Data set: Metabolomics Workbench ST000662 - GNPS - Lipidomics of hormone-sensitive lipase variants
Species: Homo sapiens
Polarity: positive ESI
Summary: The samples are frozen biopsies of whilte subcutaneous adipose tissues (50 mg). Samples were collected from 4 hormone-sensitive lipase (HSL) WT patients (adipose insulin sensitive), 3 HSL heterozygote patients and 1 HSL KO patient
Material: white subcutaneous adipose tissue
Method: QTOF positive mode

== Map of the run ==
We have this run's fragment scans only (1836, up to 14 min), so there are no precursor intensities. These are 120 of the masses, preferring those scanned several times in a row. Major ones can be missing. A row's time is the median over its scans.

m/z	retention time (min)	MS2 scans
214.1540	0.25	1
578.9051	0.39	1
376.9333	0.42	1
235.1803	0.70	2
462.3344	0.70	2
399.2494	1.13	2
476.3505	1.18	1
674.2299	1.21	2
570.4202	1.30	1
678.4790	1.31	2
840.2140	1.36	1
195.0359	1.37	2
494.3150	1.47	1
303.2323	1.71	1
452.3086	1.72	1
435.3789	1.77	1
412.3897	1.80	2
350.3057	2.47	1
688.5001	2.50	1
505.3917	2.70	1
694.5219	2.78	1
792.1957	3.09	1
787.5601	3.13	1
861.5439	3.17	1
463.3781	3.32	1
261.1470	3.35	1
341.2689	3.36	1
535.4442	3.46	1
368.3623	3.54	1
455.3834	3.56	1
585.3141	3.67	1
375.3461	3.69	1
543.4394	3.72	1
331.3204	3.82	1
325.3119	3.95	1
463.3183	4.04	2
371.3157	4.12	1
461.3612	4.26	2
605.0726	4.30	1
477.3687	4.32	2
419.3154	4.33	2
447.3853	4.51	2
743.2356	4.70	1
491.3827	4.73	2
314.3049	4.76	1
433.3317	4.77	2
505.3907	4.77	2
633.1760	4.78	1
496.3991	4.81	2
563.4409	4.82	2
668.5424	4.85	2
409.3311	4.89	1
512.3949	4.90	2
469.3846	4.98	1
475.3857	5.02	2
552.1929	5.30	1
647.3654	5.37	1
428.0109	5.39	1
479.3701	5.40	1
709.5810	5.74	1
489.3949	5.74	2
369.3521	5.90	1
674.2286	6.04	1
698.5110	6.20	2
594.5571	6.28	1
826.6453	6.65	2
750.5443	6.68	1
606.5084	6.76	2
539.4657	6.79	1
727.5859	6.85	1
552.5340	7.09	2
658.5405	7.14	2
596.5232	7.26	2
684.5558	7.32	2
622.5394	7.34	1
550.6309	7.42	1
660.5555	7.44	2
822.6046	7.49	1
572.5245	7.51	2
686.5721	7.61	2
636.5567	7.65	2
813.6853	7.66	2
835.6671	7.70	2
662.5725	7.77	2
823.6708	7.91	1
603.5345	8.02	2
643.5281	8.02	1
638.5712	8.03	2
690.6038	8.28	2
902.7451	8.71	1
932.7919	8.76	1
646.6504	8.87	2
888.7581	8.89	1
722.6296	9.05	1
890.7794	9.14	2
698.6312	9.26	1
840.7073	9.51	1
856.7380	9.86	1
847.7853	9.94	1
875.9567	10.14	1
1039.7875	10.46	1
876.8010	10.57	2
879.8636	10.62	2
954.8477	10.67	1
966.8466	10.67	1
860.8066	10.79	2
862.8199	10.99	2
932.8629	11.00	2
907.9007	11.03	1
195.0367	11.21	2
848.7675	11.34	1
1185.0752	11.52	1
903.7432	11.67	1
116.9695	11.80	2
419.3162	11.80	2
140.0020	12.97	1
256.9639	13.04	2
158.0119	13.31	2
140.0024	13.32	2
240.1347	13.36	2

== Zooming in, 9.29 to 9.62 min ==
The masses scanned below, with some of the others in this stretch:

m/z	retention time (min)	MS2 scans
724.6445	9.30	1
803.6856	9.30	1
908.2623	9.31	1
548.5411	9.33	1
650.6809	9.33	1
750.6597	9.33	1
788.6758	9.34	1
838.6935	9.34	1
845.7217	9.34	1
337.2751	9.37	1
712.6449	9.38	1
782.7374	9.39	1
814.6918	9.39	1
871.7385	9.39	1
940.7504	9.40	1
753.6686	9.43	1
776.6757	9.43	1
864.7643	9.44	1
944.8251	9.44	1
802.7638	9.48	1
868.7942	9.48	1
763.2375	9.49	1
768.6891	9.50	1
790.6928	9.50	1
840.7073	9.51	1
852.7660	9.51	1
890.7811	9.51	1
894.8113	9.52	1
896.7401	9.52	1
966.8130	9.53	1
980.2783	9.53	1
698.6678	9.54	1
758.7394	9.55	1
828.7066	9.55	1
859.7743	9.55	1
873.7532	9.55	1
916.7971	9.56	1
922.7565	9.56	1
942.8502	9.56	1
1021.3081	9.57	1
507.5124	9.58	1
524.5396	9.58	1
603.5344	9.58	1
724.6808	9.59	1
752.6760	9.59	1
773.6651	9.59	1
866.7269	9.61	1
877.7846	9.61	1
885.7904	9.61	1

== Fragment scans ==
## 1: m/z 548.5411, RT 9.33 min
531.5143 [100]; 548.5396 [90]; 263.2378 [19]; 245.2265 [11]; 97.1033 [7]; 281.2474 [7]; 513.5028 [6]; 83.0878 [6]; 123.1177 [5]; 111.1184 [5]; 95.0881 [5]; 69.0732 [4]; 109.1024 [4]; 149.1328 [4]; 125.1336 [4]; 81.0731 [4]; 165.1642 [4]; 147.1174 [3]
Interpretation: Likely formula C36H66O2 ([M+NH4]+, ion C36H70NO2+). Confidence 0.94.
Fragment ions: 548.5396: precursor | 531.5143: C36H67O2+ (loss of NH3) | 513.5028: C36H65O+ (loss of H2O + NH3) | 281.2474: C18H33O2+ | 263.2378: C18H31O+ | 245.2265: C18H29+ | 149.1328: C11H17+ | 125.1336: C9H17+ | 123.1177: C9H15+ | 109.1024: C8H13+
Candidates for C36H66O2 [M+NH4]+, with the chance of each: Oleyl linoleate, CCCCCC=CCC=CCCCCCCCC(=O)OCCCCCCCCC=CCCCCCCCC (6%) | CCCCCCCCCCCCCCCC(=O)OCCC(C)CCC1(C)C(C)CCC2(C)C(C)=CCCC21 (in silico) (6%) | CCC=CCC=CCC=CCCCCCCCCCCOC(=O)CCCCCCCCCCCCCCC (in silico) (3%) | C=C1CCC2C(C)(C)CCCC2(C)C1CCC(C)CCOC(=O)CCCCCCCCCCCCCCC (in silico) (3%) | other (82%)

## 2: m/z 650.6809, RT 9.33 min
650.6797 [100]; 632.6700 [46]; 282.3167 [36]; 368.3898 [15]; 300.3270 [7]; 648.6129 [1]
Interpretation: Likely formula C43H87NO2 ([M+H]+, ion C43H88NO2+). Confidence 0.94. Likely class: Sphingolipids.
Fragment ions: 650.6797: precursor | 632.6700: C43H86NO+ (loss of H2O) | 368.3898: C24H50NO+ | 300.3270: C19H42NO+ | 282.3167: C19H40N+
Candidates for C43H87NO2 [M+H]+, with the chance of each: CCCCCCCCCCCCCCCCCCCCCCCC(=O)NC(CC)C(O)CCCCCCCCCCCCCCC (in silico) (8%) | CCCCCCCCCCCCCCCCCCCCCCCC(=O)NC(C)C(O)CCCCCCCCCCCCCCCC (in silico) (7%) | other (85%)

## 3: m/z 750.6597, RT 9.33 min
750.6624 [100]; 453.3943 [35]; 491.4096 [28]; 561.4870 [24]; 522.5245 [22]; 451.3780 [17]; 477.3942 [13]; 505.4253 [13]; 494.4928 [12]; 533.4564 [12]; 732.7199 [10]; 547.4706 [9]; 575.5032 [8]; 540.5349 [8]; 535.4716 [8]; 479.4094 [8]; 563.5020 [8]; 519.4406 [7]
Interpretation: The ion is C46H88NO6+. Confidence 0.99. Likely class: Glycerolipids.
Fragment ions: 750.6624: precursor | 575.5032: C37H67O4+ | 563.5020: C36H67O4+ | 561.4870: C36H65O4+ | 547.4706: C35H63O4+ | 540.5349: C34H70NO3+ | 535.4716: C34H63O4+ | 533.4564: C34H61O4+ | 522.5245: C34H68NO2+ | 519.4406: C33H59O4+ | 505.4253: C32H57O4+ | 494.4928: C32H64NO2+ | 491.4096: C31H55O4+ | 479.4094: C30H55O4+ | 477.3942: C30H53O4+ | 453.3943: C28H53O4+ | 451.3780: C28H51O4+

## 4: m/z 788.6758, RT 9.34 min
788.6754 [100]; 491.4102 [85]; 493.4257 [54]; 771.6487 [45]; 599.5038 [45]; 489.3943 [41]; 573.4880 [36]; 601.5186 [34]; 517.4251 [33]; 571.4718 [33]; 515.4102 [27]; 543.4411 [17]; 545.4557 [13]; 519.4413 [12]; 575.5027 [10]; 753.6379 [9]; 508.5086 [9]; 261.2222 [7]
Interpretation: [M+NH4]+ of TG 46:4, C49H86O6 (rule-based lipid annotation). Only the total of carbons and double bonds is known.
Fragment ions: 788.6754: precursor | 771.6487: C49H87O6+ (loss of NH3) | 753.6379: C49H85O5+ (loss of H2O + NH3) | 601.5186: C39H69O4+ | 599.5038: C39H67O4+ | 575.5027: C37H67O4+ | 573.4880: C37H65O4+ | 571.4718: C37H63O4+ | 545.4557: C35H61O4+ | 543.4411: C35H59O4+ | 519.4413: C33H59O4+ | 517.4251: C33H57O4+ | 515.4102: C33H55O4+ | 508.5086: C33H66NO2+ | 493.4257: C31H57O4+ | 491.4102: C31H55O4+ | 489.3943: C31H53O4+ | 261.2222: C18H29O+

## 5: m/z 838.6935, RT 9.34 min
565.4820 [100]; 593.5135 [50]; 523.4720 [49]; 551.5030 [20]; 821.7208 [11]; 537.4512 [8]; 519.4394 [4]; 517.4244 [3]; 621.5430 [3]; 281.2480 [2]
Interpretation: Ion formula probably C53H92NO6+.
Fragment ions: 593.5135: C37H69O5+ | 565.4820: C35H65O5+ | 551.5030: C35H67O4+ | 537.4512: C33H61O5+ | 523.4720: C33H63O4+

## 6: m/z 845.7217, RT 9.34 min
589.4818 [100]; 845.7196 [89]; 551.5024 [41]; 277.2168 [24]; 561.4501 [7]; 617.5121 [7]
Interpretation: Ion formula probably C53H97O7+. Confidence 0.64.
Fragment ions: 845.7196: precursor | 617.5121: C39H69O5+ | 589.4818: C37H65O5+ | 561.4501: C35H61O5+ | 551.5024: C35H67O4+ | 277.2168: C18H29O2+

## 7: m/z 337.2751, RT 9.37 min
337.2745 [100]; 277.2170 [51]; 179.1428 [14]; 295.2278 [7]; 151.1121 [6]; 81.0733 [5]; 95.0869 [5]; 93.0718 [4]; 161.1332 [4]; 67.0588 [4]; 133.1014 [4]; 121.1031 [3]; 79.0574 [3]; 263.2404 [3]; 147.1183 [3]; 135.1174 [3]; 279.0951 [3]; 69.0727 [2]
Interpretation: Probably FA 21:3;O, C21H36O3, as [M+H]+. Confidence 0.78.
Fragment ions: 337.2745: precursor | 295.2278: C18H31O3+ (loss of C3H6) | 277.2170: C18H29O2+ (loss of C3H8O) | 179.1428: C12H19O+ | 161.1332: C12H17+ | 151.1121: C10H15O+ | 135.1174: C10H15+ | 133.1014: C10H13+

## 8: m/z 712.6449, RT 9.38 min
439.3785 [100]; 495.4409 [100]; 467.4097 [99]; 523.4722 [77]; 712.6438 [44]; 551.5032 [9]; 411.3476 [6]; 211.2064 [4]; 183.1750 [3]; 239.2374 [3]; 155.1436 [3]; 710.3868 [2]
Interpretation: Level 3: TG 40:0 | C43H82O6 | [M+NH4]+. Sum composition; the individual chains are not resolved.
Fragment ions: 712.6438: precursor | 551.5032: C35H67O4+ | 523.4722: C33H63O4+ | 495.4409: C31H59O4+ | 467.4097: C29H55O4+ | 439.3785: C27H51O4+ | 411.3476: C25H47O4+

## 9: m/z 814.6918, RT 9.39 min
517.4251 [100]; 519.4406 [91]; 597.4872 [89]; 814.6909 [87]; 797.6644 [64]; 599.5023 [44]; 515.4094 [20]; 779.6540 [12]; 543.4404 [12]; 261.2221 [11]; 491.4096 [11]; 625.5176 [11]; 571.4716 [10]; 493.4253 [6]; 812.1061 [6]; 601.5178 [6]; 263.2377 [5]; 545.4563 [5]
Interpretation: Lipid: TG 48:5 (C51H88O6, [M+NH4]+).
Fragment ions: 814.6909: precursor | 797.6644: C51H89O6+ (loss of NH3) | 779.6540: C51H87O5+ (loss of H2O + NH3) | 625.5176: C41H69O4+ | 601.5178: C39H69O4+ | 599.5023: C39H67O4+ | 597.4872: C39H65O4+ | 571.4716: C37H63O4+ | 545.4563: C35H61O4+ | 543.4404: C35H59O4+ | 519.4406: C33H59O4+ | 517.4251: C33H57O4+ | 515.4094: C33H55O4+ | 493.4253: C31H57O4+ | 491.4096: C31H55O4+ | 263.2377: C18H31O+ | 261.2221: C18H29O+

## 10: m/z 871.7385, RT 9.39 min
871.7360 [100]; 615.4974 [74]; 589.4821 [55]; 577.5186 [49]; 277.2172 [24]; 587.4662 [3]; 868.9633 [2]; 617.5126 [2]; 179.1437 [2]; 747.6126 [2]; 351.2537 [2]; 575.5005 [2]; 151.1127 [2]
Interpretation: Ion formula probably C55H99O7+.
Fragment ions: 871.7360: precursor | 615.4974: C39H67O5+ | 589.4821: C37H65O5+ | 587.4662: C37H63O5+ | 577.5186: C37H69O4+ | 277.2172: C18H29O2+

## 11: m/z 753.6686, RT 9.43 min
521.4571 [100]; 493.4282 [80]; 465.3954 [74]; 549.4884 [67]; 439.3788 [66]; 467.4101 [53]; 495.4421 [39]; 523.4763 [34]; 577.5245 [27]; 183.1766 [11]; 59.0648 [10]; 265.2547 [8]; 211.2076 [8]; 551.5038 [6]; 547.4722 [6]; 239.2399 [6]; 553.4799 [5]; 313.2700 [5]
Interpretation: Ranked ion formulas (unconfirmed): C45H89N2O6+ 0.13. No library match.

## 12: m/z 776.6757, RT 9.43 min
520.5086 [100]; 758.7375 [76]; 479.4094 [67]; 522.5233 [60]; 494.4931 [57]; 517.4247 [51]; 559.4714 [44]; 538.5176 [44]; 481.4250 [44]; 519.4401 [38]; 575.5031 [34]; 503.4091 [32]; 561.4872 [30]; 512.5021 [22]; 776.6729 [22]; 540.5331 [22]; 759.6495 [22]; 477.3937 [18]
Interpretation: The ion is C48H90NO6+. Confidence 0.99. Likely class: Glycerolipids.
Fragment ions: 776.6729: precursor | 759.6495: C48H87O6+ (loss of NH3) | 575.5031: C37H67O4+ | 561.4872: C36H65O4+ | 559.4714: C36H63O4+ | 538.5176: C34H68NO3+ | 522.5233: C34H68NO2+ | 520.5086: C34H66NO2+ | 519.4401: C33H59O4+ | 517.4247: C33H57O4+ | 512.5021: C32H66NO3+ | 503.4091: C32H55O4+ | 494.4931: C32H64NO2+ | 481.4250: C30H57O4+ | 479.4094: C30H55O4+ | 477.3937: C30H53O4+

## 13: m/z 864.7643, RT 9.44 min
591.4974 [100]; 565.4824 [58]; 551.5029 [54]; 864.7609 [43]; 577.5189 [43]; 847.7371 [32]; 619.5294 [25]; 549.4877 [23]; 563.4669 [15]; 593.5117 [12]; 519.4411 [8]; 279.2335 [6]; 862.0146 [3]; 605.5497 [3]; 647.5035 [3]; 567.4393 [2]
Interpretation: Ion formula probably C53H102NO7+.
Fragment ions: 864.7609: precursor | 847.7371: C53H99O7+ (loss of NH3) | 619.5294: C39H71O5+ | 591.4974: C37H67O5+ | 577.5189: C37H69O4+ | 565.4824: C35H65O5+ | 563.4669: C35H63O5+ | 551.5029: C35H67O4+ | 549.4877: C35H65O4+ | 519.4411: C33H59O4+ | 279.2335: C18H31O2+

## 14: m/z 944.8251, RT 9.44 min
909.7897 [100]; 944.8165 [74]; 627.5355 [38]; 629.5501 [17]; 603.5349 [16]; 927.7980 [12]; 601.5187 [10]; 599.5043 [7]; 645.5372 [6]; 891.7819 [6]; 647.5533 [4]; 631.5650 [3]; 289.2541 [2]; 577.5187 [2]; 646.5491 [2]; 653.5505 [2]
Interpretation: Neutral losses: NH3 to 927.7980, H2O + NH3 to 909.7897. Formula: undetermined. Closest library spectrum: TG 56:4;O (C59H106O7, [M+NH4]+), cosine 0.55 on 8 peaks; too weak to name it. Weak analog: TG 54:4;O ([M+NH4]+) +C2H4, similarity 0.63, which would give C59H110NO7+.

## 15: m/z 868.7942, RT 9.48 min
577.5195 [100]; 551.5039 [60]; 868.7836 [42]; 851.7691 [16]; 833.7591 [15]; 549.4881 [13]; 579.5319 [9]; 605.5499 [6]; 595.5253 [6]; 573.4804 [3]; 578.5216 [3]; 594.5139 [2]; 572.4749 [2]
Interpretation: Ion formula probably C53H106NO7+.

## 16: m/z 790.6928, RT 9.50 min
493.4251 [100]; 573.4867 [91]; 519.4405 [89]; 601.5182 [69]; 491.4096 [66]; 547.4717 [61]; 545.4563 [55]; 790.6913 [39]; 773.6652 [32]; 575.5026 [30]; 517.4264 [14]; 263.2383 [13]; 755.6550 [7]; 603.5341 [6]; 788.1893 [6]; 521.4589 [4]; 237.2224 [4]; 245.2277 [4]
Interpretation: Lipid: TG 46:3 (C49H88O6, [M+NH4]+). Sum composition; the individual chains are not resolved.
Fragment ions: 790.6913: precursor | 773.6652: C49H89O6+ (loss of NH3) | 755.6550: C49H87O5+ (loss of H2O + NH3) | 603.5341: C39H71O4+ | 601.5182: C39H69O4+ | 575.5026: C37H67O4+ | 573.4867: C37H65O4+ | 547.4717: C35H63O4+ | 545.4563: C35H61O4+ | 521.4589: C33H61O4+ | 519.4405: C33H59O4+ | 517.4264: C33H57O4+ | 493.4251: C31H57O4+ | 491.4096: C31H55O4+ | 263.2383: C18H31O+ | 245.2277: C18H29+ | 237.2224: C16H29O+

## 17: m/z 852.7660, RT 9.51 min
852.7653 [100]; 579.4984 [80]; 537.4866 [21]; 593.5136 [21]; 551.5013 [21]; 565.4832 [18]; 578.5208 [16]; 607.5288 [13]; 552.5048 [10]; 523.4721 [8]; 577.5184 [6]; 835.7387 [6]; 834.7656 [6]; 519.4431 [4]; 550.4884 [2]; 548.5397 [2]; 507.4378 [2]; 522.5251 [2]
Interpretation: Ion formula probably C52H102NO7+.
Fragment ions: 852.7653: precursor | 835.7387: C52H99O7+ (loss of NH3) | 607.5288: C38H71O5+ | 593.5136: C37H69O5+ | 579.4984: C36H67O5+ | 577.5184: C37H69O4+ | 565.4832: C35H65O5+ | 537.4866: C34H65O4+ | 523.4721: C33H63O4+

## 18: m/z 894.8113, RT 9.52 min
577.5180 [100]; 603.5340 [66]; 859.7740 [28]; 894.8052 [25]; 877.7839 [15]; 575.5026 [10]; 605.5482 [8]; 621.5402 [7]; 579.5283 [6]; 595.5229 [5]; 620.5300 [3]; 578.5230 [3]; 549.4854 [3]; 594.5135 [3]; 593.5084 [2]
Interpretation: Ion formula probably C55H108NO7+.
Fragment ions: 894.8052: precursor | 877.7839: C55H105O7+ (loss of NH3) | 859.7740: C55H103O6+ (loss of H2O + NH3) | 577.5180: C37H69O4+

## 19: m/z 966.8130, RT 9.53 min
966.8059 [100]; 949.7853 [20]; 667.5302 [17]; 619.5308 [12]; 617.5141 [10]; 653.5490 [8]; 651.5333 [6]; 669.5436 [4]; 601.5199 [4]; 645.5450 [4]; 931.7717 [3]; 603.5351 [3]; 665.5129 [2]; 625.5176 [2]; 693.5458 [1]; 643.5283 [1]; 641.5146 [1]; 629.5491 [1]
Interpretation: Neutral losses: NH3 to 949.7853. Formula: undetermined. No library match. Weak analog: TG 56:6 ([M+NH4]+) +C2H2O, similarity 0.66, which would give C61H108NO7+.

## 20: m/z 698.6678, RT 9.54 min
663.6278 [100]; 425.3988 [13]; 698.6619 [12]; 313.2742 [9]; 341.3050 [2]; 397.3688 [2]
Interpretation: Ion formula probably C43H88NO5+.
Fragment ions: 698.6619: precursor | 663.6278: C43H83O4+ (loss of H2O + NH3) | 425.3988: C27H53O3+ | 313.2742: C19H37O3+

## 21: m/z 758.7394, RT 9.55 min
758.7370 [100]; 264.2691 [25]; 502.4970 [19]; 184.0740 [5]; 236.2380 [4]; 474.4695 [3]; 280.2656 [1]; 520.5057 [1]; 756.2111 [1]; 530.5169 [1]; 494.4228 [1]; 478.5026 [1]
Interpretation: The ion is best explained as C50H96NO3+.
Fragment ions: 758.7370: precursor | 502.4970: C34H64NO+ | 474.4695: C32H60NO+ | 280.2656: C18H34NO+ | 264.2691: C18H34N+ | 236.2380: C16H30N+

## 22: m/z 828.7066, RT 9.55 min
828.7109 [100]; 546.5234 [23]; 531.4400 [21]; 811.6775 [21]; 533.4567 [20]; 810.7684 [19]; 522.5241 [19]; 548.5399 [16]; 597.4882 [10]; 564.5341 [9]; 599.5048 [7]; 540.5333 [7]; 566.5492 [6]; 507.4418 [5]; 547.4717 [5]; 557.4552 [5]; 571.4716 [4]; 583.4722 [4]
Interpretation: The ion is C52H94NO6+. Confidence 0.97. Likely class: Glycerolipids.
Fragment ions: 828.7109: precursor | 599.5048: C39H67O4+ | 597.4882: C39H65O4+ | 583.4722: C38H63O4+ | 571.4716: C37H63O4+ | 566.5492: C36H72NO3+ | 564.5341: C36H70NO3+ | 557.4552: C36H61O4+ | 548.5399: C36H70NO2+ | 547.4717: C35H63O4+ | 546.5234: C36H68NO2+ | 540.5333: C34H70NO3+ | 533.4567: C34H61O4+ | 531.4400: C34H59O4+ | 522.5241: C34H68NO2+ | 507.4418: C32H59O4+

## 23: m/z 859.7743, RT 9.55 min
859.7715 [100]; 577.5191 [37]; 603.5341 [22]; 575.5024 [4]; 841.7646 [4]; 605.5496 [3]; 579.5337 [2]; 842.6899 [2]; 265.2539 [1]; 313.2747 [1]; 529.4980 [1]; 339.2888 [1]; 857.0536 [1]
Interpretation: Likely formula C55H102O6 ([M+H]+, ion C55H103O6+). Confidence 0.98.
Fragment ions: 859.7715: precursor | 841.7646: C55H101O5+ (loss of H2O) | 605.5496: C39H73O4+ | 603.5341: C39H71O4+ | 579.5337: C37H71O4+ | 577.5191: C37H69O4+ | 575.5024: C37H67O4+

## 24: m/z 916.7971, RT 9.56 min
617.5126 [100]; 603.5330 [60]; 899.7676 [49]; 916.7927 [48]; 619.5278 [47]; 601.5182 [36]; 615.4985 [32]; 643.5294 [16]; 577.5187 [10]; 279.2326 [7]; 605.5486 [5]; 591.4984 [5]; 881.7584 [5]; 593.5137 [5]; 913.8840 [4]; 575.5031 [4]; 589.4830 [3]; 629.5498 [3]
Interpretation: Likely formula C57H102O7 ([M+NH4]+, ion C57H106NO7+). Confidence 0.98.
Fragment ions: 916.7927: precursor | 899.7676: C57H103O7+ (loss of NH3) | 881.7584: C57H101O6+ (loss of H2O + NH3) | 643.5294: C41H71O5+ | 619.5278: C39H71O5+ | 617.5126: C39H69O5+ | 615.4985: C39H67O5+ | 605.5486: C39H73O4+ | 603.5330: C39H71O4+ | 601.5182: C39H69O4+ | 593.5137: C37H69O5+ | 591.4984: C37H67O5+ | 577.5187: C37H69O4+ | 279.2326: C18H31O2+

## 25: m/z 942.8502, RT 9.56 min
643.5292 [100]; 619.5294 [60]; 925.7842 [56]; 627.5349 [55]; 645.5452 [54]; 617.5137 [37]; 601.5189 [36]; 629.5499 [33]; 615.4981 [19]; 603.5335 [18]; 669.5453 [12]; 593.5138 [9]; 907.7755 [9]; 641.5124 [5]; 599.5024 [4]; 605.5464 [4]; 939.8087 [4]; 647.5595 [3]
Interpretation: [M+NH4]+ of TG 57:4, C60H108O6 (rule-based lipid annotation). Sum composition; the individual chains are not resolved.
Fragment ions: 645.5452: C41H73O5+ | 643.5292: C41H71O5+ | 629.5499: C41H73O4+ | 627.5349: C41H71O4+ | 619.5294: C39H71O5+ | 617.5137: C39H69O5+ | 615.4981: C39H67O5+ | 603.5335: C39H71O4+ | 601.5189: C39H69O4+ | 599.5024: C39H67O4+ | 593.5138: C37H69O5+

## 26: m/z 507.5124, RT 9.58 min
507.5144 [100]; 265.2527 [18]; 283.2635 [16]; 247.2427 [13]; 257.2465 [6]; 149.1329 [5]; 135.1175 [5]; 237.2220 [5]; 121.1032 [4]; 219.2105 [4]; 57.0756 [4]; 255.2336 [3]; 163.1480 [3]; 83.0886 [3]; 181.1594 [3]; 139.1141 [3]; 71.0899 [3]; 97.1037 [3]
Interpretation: Ion formula probably C34H67O2+. Confidence 0.59. Likely class: Fatty Acyls.
Fragment ions: 507.5144: precursor | 283.2635: C18H35O2+ | 265.2527: C18H33O+ | 255.2336: C16H31O2+ | 247.2427: C18H31+ | 237.2220: C16H29O+ | 219.2105: C16H27+ | 181.1594: C12H21O+ | 163.1480: C12H19+ | 149.1329: C11H17+ | 135.1175: C10H15+

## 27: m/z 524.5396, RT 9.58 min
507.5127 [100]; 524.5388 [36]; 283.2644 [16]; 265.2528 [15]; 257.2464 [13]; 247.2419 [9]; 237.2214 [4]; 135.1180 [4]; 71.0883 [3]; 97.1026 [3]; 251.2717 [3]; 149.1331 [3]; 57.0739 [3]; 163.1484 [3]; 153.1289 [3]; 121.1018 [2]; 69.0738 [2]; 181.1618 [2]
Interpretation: The ion is C34H70NO2+. Confidence 1.00. Likely class: Fatty Acyls.
Fragment ions: 524.5388: precursor | 507.5127: C34H67O2+ (loss of NH3) | 283.2644: C18H35O2+ | 265.2528: C18H33O+ | 247.2419: C18H31+

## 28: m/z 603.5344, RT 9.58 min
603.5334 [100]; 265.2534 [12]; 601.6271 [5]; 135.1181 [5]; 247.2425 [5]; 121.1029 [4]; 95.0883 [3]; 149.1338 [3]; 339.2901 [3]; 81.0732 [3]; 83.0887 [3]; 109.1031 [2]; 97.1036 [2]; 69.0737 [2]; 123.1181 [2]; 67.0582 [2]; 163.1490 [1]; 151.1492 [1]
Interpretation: The ion is C39H71O4+. Confidence 0.92.
Fragment ions: 603.5334: precursor | 339.2901: C21H39O3+ | 265.2534: C18H33O+ | 247.2425: C18H31+ | 163.1490: C12H19+ | 151.1492: C11H19+ | 149.1338: C11H17+ | 135.1181: C10H15+

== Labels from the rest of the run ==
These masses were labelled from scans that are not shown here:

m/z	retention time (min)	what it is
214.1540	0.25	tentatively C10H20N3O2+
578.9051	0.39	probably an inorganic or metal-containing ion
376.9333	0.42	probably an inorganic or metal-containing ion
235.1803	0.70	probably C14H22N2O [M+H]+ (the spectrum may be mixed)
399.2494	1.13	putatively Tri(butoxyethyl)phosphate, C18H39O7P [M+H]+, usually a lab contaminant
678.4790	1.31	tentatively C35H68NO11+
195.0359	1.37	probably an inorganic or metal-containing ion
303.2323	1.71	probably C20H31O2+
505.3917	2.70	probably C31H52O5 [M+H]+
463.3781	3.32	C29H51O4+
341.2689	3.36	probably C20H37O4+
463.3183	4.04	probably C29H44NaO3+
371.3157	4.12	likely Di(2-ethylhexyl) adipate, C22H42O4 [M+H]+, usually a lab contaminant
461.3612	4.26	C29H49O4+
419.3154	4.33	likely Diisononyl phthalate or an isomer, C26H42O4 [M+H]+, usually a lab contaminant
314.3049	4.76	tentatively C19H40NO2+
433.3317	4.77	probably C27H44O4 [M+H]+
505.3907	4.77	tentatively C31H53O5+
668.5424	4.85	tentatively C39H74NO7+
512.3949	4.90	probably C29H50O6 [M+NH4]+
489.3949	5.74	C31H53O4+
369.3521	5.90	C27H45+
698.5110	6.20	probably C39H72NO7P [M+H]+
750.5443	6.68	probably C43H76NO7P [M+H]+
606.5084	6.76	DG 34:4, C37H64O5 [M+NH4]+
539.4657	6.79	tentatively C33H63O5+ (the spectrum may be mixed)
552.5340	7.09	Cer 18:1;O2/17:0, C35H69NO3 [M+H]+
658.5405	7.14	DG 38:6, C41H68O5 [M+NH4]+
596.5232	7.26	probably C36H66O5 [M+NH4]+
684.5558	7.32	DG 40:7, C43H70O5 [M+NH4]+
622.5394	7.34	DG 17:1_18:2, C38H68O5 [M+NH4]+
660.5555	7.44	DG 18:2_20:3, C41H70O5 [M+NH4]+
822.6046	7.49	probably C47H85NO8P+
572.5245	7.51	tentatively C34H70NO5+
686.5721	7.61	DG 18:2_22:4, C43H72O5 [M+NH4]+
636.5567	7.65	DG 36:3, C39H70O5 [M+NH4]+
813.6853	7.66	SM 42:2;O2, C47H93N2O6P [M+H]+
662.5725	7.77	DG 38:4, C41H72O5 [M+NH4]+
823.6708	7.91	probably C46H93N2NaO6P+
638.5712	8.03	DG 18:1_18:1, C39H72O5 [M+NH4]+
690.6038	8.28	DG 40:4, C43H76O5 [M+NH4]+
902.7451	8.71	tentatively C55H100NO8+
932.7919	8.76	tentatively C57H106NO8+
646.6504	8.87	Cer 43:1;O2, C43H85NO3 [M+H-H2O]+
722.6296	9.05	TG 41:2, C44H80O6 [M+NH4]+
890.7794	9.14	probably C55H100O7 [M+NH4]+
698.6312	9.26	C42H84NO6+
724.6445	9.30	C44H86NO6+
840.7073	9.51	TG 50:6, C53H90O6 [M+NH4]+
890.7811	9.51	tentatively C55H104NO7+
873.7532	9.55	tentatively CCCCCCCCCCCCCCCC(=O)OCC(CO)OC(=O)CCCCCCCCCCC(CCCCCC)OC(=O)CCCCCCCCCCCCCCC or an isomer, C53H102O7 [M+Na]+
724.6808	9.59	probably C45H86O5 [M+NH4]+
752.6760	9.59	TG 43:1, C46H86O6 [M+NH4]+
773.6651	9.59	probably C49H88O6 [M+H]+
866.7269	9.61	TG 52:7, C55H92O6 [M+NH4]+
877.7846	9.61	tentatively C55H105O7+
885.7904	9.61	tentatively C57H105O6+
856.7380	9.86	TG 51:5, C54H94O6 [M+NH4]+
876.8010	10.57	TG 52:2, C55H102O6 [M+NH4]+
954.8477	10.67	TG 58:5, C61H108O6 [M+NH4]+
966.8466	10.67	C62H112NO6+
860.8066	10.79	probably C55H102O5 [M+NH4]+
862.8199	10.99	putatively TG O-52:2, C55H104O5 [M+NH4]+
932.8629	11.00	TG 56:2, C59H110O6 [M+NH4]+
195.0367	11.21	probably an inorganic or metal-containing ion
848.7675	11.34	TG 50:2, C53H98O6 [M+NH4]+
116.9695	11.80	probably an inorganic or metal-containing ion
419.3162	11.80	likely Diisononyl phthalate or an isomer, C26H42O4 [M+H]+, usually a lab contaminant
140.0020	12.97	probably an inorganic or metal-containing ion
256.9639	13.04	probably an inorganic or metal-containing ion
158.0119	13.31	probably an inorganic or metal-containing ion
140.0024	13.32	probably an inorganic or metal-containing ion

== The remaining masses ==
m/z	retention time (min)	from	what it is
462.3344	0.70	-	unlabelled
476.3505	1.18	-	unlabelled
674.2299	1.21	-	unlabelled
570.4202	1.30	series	probably an ethoxylated polymer, in a series 44.026 Da apart in neutral mass
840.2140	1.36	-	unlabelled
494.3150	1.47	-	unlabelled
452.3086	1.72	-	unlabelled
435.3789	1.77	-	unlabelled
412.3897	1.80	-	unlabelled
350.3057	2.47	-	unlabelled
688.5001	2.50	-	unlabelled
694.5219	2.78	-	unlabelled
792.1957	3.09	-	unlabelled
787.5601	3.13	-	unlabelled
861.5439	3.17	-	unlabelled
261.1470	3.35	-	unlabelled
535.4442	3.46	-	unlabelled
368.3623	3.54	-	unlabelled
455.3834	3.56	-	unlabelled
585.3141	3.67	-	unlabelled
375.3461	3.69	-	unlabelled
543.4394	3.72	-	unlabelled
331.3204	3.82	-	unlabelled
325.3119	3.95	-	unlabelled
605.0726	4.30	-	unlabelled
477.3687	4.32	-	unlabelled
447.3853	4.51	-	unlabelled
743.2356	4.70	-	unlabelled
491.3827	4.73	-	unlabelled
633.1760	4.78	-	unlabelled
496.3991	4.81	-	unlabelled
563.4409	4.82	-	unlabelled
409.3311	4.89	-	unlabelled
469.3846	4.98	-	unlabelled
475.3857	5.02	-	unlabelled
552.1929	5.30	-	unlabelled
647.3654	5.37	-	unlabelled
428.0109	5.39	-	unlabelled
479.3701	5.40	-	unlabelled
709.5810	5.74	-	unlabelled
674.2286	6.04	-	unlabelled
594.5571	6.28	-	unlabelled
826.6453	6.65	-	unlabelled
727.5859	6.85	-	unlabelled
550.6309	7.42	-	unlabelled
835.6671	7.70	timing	probably [M+Na]+ of the molecule that gives 813.6853 (SM 42:2;O2)
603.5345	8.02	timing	probably [M+H-H2O]+ of the molecule that gives 638.5712 (DG 18:1_18:1)
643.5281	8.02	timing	probably [M+Na]+ of the molecule that gives 638.5712 (DG 18:1_18:1)
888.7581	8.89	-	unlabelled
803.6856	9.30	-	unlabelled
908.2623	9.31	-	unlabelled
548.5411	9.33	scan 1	probably C36H66O2 [M+NH4]+
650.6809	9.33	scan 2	probably C43H87NO2 [M+H]+
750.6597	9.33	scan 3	C46H88NO6+
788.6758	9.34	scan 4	TG 46:4, C49H86O6 [M+NH4]+
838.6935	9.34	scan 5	tentatively C53H92NO6+
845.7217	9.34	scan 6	tentatively C53H97O7+
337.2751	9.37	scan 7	likely FA 21:3;O, C21H36O3 [M+H]+
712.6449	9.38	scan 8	TG 40:0, C43H82O6 [M+NH4]+
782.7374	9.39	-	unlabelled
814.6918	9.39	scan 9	TG 48:5, C51H88O6 [M+NH4]+
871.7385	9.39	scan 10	tentatively C55H99O7+
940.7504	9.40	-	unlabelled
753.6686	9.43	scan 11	unlabelled
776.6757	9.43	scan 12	C48H90NO6+
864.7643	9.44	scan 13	tentatively C53H102NO7+
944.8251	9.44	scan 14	unlabelled
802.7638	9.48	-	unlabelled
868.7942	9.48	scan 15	tentatively C53H106NO7+
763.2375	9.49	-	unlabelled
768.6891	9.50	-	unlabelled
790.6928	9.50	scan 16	TG 46:3, C49H88O6 [M+NH4]+
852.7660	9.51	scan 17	tentatively C52H102NO7+
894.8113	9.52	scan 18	tentatively C55H108NO7+
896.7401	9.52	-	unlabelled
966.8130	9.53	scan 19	unlabelled
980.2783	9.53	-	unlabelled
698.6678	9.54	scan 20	tentatively C43H88NO5+
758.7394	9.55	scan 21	C50H96NO3+
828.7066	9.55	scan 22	C52H94NO6+
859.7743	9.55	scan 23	probably C55H102O6 [M+H]+
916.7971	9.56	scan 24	probably C57H102O7 [M+NH4]+
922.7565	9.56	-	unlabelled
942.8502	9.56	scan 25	TG 57:4, C60H108O6 [M+NH4]+
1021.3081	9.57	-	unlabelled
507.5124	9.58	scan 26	tentatively C34H67O2+
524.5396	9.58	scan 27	C34H70NO2+
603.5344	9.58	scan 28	C39H71O4+
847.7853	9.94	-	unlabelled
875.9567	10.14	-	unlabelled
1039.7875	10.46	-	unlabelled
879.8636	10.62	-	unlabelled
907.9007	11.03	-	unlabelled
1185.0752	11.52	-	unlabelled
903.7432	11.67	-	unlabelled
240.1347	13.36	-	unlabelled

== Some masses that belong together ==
- At 7.66 min, 2 masses probably come from one molecule, SM 42:2;O2 (C47H93N2O6P): 813.6853 [M+H]+ and 835.6671 [M+Na]+.
- At 8.03 min, 3 masses probably come from one molecule, DG 18:1_18:1 (C39H72O5): 638.5712 [M+NH4]+, 643.5281 [M+Na]+ and 603.5345 [M+H-H2O]+.